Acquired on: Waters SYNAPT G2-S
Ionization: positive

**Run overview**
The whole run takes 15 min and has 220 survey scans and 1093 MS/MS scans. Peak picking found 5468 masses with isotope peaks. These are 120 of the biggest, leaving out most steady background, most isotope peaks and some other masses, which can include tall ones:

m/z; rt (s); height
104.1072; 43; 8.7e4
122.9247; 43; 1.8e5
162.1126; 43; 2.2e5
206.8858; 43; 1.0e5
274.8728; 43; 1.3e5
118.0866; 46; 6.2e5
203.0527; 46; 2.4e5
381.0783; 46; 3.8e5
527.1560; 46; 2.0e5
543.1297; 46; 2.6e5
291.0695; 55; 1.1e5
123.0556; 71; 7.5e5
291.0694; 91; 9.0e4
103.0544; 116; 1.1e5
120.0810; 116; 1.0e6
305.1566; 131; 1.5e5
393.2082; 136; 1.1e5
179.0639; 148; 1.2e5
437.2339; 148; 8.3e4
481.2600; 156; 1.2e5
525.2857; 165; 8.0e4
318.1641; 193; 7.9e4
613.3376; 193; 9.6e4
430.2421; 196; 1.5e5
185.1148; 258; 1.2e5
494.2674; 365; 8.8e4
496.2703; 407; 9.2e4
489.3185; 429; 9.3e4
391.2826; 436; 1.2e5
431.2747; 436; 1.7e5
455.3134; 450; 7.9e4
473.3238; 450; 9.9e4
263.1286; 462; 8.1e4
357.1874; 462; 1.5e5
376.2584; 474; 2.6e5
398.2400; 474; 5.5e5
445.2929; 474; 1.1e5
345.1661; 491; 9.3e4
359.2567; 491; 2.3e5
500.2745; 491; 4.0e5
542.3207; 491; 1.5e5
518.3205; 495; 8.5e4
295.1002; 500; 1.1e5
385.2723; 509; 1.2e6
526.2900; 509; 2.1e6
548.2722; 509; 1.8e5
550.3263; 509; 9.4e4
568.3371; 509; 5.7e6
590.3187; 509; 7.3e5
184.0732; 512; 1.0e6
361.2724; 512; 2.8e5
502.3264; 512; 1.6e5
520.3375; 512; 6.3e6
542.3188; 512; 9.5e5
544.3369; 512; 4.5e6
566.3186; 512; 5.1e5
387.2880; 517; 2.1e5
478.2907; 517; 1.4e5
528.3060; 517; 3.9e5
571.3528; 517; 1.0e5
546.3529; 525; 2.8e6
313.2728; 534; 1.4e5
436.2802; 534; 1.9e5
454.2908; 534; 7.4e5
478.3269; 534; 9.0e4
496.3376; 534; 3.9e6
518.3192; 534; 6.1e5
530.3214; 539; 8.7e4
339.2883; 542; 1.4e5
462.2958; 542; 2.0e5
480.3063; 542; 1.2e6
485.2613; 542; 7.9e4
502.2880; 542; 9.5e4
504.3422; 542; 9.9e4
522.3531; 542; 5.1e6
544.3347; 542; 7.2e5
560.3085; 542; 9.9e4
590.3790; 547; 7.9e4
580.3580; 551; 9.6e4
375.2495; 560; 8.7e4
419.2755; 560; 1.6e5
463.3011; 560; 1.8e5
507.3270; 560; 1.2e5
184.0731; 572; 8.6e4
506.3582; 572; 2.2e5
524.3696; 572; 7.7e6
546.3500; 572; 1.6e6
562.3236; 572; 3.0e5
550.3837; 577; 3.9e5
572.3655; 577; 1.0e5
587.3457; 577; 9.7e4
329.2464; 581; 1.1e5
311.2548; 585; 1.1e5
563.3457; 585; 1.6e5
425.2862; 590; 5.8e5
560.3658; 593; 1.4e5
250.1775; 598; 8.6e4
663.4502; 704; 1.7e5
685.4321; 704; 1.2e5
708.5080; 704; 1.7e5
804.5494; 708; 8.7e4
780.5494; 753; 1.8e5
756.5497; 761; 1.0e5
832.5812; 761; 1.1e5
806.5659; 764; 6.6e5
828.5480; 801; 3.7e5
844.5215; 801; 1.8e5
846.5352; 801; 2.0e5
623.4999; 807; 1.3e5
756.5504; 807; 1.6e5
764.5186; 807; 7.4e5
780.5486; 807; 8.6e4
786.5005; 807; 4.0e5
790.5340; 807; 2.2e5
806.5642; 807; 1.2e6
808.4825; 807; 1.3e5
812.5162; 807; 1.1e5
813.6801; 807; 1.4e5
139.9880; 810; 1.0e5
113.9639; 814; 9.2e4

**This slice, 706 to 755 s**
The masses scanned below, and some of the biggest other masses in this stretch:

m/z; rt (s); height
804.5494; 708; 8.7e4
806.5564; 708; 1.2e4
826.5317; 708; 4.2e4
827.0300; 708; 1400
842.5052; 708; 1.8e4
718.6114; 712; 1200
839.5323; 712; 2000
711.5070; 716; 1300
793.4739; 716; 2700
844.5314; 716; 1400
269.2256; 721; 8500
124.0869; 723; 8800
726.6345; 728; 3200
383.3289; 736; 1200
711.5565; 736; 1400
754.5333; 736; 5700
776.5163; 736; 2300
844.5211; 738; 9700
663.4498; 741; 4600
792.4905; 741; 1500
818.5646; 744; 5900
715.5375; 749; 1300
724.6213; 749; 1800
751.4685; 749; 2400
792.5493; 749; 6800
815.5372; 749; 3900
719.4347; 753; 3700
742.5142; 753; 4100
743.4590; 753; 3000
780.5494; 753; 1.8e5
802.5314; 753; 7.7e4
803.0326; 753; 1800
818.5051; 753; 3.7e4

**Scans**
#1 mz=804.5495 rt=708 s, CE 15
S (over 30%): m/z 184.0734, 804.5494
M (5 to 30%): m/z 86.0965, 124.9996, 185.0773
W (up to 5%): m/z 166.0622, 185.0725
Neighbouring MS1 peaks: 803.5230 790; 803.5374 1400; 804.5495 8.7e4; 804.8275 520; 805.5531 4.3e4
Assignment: phosphatidylcholine; PC 38:7; C46H78NO8P; [M+H]+.
Fragment ions: m/z 804.5494 C46H79NO8P+ precursor; m/z 184.0734 C5H15NO4P+; m/z 124.9996 C2H6O4P+; m/z 86.0965 C5H12N+

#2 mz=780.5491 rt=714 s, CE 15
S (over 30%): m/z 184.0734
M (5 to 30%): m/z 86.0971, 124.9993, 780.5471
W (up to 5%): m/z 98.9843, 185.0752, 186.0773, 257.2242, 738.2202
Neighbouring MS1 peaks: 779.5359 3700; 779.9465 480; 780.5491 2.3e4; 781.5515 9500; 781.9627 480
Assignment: Lipid: PC 36:5 (C44H78NO8P, [M+H]+).
Fragment ions: m/z 780.5471 C44H79NO8P+ precursor; m/z 184.0734 C5H15NO4P+; m/z 124.9993 C2H6O4P+; m/z 86.0971 C5H12N+

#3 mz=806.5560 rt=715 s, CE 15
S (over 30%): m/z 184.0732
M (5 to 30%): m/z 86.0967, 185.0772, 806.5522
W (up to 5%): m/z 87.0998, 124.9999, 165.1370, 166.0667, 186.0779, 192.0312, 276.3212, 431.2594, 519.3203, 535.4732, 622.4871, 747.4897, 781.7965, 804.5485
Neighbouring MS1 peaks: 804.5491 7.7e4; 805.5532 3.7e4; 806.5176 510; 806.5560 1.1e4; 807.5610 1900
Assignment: Likely the lipid PC 38:7 (C46H78NO8P, [M+H]+). What was isolated is the M+2 isotope of that ion.

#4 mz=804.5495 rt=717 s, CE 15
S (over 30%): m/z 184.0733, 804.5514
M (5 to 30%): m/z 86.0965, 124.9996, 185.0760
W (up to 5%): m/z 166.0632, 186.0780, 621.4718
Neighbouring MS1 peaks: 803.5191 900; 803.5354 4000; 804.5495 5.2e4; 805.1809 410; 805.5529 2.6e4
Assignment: [M+H]+ of PC 38:7, C46H78NO8P (rule-based lipid annotation). Sum composition; the individual chains are not resolved.
Fragment ions: m/z 804.5514 C46H79NO8P+ precursor; m/z 184.0733 C5H15NO4P+; m/z 124.9996 C2H6O4P+; m/z 86.0965 C5H12N+

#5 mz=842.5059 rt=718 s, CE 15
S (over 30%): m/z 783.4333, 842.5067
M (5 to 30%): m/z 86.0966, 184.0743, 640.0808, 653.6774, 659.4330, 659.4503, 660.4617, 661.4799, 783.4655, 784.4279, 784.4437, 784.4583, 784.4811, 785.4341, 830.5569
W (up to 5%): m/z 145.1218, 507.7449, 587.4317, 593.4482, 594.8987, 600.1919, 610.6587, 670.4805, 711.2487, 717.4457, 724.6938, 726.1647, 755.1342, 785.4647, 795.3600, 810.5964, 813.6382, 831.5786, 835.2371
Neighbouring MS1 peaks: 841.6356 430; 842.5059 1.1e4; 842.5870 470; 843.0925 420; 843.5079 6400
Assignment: Appears at about the same time as scan 1, and the two masses fit one molecule, C46H78NO8P, as [M+H]+ there and [M+K]+ here. That would make the ion C46H78KNO8P+.

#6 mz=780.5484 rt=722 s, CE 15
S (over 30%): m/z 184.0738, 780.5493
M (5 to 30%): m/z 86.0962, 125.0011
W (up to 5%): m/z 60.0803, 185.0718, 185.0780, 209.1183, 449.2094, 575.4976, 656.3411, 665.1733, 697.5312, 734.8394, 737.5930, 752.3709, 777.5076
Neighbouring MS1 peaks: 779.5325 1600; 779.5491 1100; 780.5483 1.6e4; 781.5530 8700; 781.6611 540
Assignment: [M+H]+ of PC 36:5, C44H78NO8P (rule-based lipid annotation).
Fragment ions: m/z 780.5493 C44H79NO8P+ precursor; m/z 184.0738 C5H15NO4P+; m/z 86.0962 C5H12N+

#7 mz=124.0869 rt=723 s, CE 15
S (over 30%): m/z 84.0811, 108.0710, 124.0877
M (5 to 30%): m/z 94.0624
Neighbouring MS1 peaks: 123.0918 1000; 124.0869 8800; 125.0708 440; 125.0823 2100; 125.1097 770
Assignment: Tentative composition C6H10N3+. A better scan would help confirm this.
Fragment ions: m/z 124.0877 C6H10N3+ precursor; m/z 84.0811 C5H10N+
Candidates for C6H9N3 [M+H]+, with the chance of each: 20% 2-amino-4,6-dimethylpyrimidine, Cc1cc(C)nc(N)n1; 4% 2,5-dimethylpyrimidin-4-amine, Cc1ncc(C)c(N)n1; 76% other

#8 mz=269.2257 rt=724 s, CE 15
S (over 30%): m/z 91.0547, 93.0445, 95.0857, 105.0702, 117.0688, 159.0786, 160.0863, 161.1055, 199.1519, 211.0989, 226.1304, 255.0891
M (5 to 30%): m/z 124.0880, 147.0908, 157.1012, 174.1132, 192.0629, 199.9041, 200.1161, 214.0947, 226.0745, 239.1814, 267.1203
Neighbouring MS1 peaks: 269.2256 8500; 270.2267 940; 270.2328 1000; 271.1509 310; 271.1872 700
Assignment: Unassigned.

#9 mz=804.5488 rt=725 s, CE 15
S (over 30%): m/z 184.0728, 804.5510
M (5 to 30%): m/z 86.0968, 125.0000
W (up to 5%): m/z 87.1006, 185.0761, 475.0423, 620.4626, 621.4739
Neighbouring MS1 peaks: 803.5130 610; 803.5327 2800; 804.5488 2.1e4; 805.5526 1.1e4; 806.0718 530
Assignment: Level 3: PC 38:7 | C46H78NO8P | [M+H]+.
Fragment ions: m/z 804.5510 C46H79NO8P+ precursor; m/z 184.0728 C5H15NO4P+; m/z 125.0000 C2H6O4P+; m/z 86.0968 C5H12N+

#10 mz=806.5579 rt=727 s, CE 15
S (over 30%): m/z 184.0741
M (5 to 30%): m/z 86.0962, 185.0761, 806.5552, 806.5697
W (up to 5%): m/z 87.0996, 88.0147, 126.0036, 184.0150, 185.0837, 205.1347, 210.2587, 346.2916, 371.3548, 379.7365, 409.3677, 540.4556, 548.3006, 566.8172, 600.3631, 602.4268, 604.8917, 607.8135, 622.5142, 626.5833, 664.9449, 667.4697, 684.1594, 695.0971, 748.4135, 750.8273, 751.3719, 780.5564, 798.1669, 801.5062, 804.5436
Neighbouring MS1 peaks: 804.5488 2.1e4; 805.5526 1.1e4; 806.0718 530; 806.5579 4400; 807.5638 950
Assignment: Tentatively the lipid PC 38:7 (C46H78NO8P, [M+H]+). What was isolated is the M+2 isotope of that ion.

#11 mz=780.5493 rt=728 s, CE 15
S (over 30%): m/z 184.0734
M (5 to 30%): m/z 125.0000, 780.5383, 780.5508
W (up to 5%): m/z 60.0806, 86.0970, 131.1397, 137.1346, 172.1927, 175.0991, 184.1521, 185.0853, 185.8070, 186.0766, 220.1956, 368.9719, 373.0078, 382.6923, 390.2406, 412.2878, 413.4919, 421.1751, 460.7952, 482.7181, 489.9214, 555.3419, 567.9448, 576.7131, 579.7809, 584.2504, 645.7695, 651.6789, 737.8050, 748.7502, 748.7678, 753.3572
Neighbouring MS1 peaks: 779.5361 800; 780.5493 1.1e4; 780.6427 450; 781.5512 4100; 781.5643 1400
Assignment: Lipid: PC 36:5 (C44H78NO8P, [M+H]+). Sum composition; the individual chains are not resolved.
Fragment ions: m/z 780.5508 C44H79NO8P+ precursor; m/z 184.0734 C5H15NO4P+; m/z 125.0000 C2H6O4P+; m/z 86.0970 C5H12N+

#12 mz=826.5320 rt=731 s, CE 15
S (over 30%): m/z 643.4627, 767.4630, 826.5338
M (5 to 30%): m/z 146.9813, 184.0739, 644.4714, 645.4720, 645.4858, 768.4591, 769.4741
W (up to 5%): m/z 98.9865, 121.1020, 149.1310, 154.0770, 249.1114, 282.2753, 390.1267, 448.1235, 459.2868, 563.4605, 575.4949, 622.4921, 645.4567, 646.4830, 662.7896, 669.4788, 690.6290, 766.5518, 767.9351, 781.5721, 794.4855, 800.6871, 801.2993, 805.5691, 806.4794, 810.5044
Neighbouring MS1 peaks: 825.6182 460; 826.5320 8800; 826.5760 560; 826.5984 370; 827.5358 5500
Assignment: This mass peaks at the same time as that of scan 1, and together they fit one molecule, C46H78NO8P, as [M+H]+ there and [M+Na]+ here. That would make the ion C46H78NNaO8P+.
Fragment ions: m/z 826.5338 C46H78NNaO8P+ precursor; m/z 810.5044 C45H74NNaO8P+; m/z 768.4591 C42H68NNaO8P+; m/z 767.4630 C43H69NaO8P+; m/z 146.9813 C2H5NaO4P+

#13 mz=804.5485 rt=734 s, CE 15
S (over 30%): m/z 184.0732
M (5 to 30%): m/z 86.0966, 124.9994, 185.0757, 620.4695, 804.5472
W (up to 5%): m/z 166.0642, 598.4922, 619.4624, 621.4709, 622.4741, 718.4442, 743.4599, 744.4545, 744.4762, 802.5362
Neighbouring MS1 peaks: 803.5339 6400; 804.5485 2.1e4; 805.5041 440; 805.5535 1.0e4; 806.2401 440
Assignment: PC 38:7, C46H78NO8P, [M+H]+; phosphatidylcholine by its class-specific fragments.
Fragment ions: m/z 804.5472 C46H79NO8P+ precursor; m/z 620.4695 C40H62NO4+; m/z 184.0732 C5H15NO4P+; m/z 124.9994 C2H6O4P+; m/z 86.0966 C5H12N+

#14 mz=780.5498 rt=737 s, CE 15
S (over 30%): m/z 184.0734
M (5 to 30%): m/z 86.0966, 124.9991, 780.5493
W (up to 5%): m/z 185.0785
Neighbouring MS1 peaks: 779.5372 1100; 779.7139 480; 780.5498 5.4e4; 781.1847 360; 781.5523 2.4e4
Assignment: C44H79NO8P+; most likely C44H78NO8P as [M+H]+. No structure assigned. Likely class: Glycerophospholipids.
Fragment ions: m/z 780.5493 C44H79NO8P+ precursor; m/z 184.0734 C5H15NO4P+; m/z 124.9991 C2H6O4P+; m/z 86.0966 C5H12N+

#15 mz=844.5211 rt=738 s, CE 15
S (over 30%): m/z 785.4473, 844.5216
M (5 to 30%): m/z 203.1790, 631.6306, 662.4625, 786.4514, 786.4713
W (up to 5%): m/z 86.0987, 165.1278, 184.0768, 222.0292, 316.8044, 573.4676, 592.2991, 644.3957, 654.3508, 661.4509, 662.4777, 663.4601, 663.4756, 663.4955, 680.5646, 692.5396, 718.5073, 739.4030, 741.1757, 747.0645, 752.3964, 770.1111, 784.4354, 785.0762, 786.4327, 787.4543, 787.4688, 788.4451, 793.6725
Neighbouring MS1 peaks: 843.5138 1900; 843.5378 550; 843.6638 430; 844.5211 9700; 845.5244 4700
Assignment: Composition C46H80KNO8P+; not identified further. This ion alone may not settle the call.

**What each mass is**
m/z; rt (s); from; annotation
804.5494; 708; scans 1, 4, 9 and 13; PC 38:7, C46H78NO8P [M+H]+
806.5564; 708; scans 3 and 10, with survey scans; probably an isotope peak of 804.5494
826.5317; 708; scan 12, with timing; probably [M+Na]+ of the molecule that gives 804.5494 (PC 38:7)
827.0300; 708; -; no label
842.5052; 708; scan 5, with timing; probably [M+K]+ of the molecule that gives 804.5494 (PC 38:7)
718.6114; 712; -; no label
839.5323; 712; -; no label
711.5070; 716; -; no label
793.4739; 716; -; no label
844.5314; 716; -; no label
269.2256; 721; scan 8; no label
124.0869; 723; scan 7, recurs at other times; tentatively C6H10N3+ (perhaps background, or a peak's tail)
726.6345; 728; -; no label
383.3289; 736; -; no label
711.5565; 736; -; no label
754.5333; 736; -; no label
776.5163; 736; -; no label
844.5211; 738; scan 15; probably C46H80KNO8P+
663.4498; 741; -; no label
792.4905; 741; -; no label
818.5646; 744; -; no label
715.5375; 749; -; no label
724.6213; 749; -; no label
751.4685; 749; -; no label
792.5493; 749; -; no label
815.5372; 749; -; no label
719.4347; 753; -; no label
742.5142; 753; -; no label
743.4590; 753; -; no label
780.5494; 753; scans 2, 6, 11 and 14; PC 36:5, C44H78NO8P [M+H]+
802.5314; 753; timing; probably [M+Na]+ of the molecule that gives 780.5494 (PC 36:5)
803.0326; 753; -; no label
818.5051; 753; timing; probably [M+K]+ of the molecule that gives 780.5494 (PC 36:5)

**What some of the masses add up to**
- At 708 s, 3 masses probably come from one molecule, PC 38:7 (C46H78NO8P): 804.5494 [M+H]+, 826.5317 [M+Na]+ and 842.5052 [M+K]+.
- At 753 s, 3 masses probably come from one molecule, PC 36:5 (C44H78NO8P): 780.5494 [M+H]+, 802.5314 [M+Na]+ and 818.5051 [M+K]+.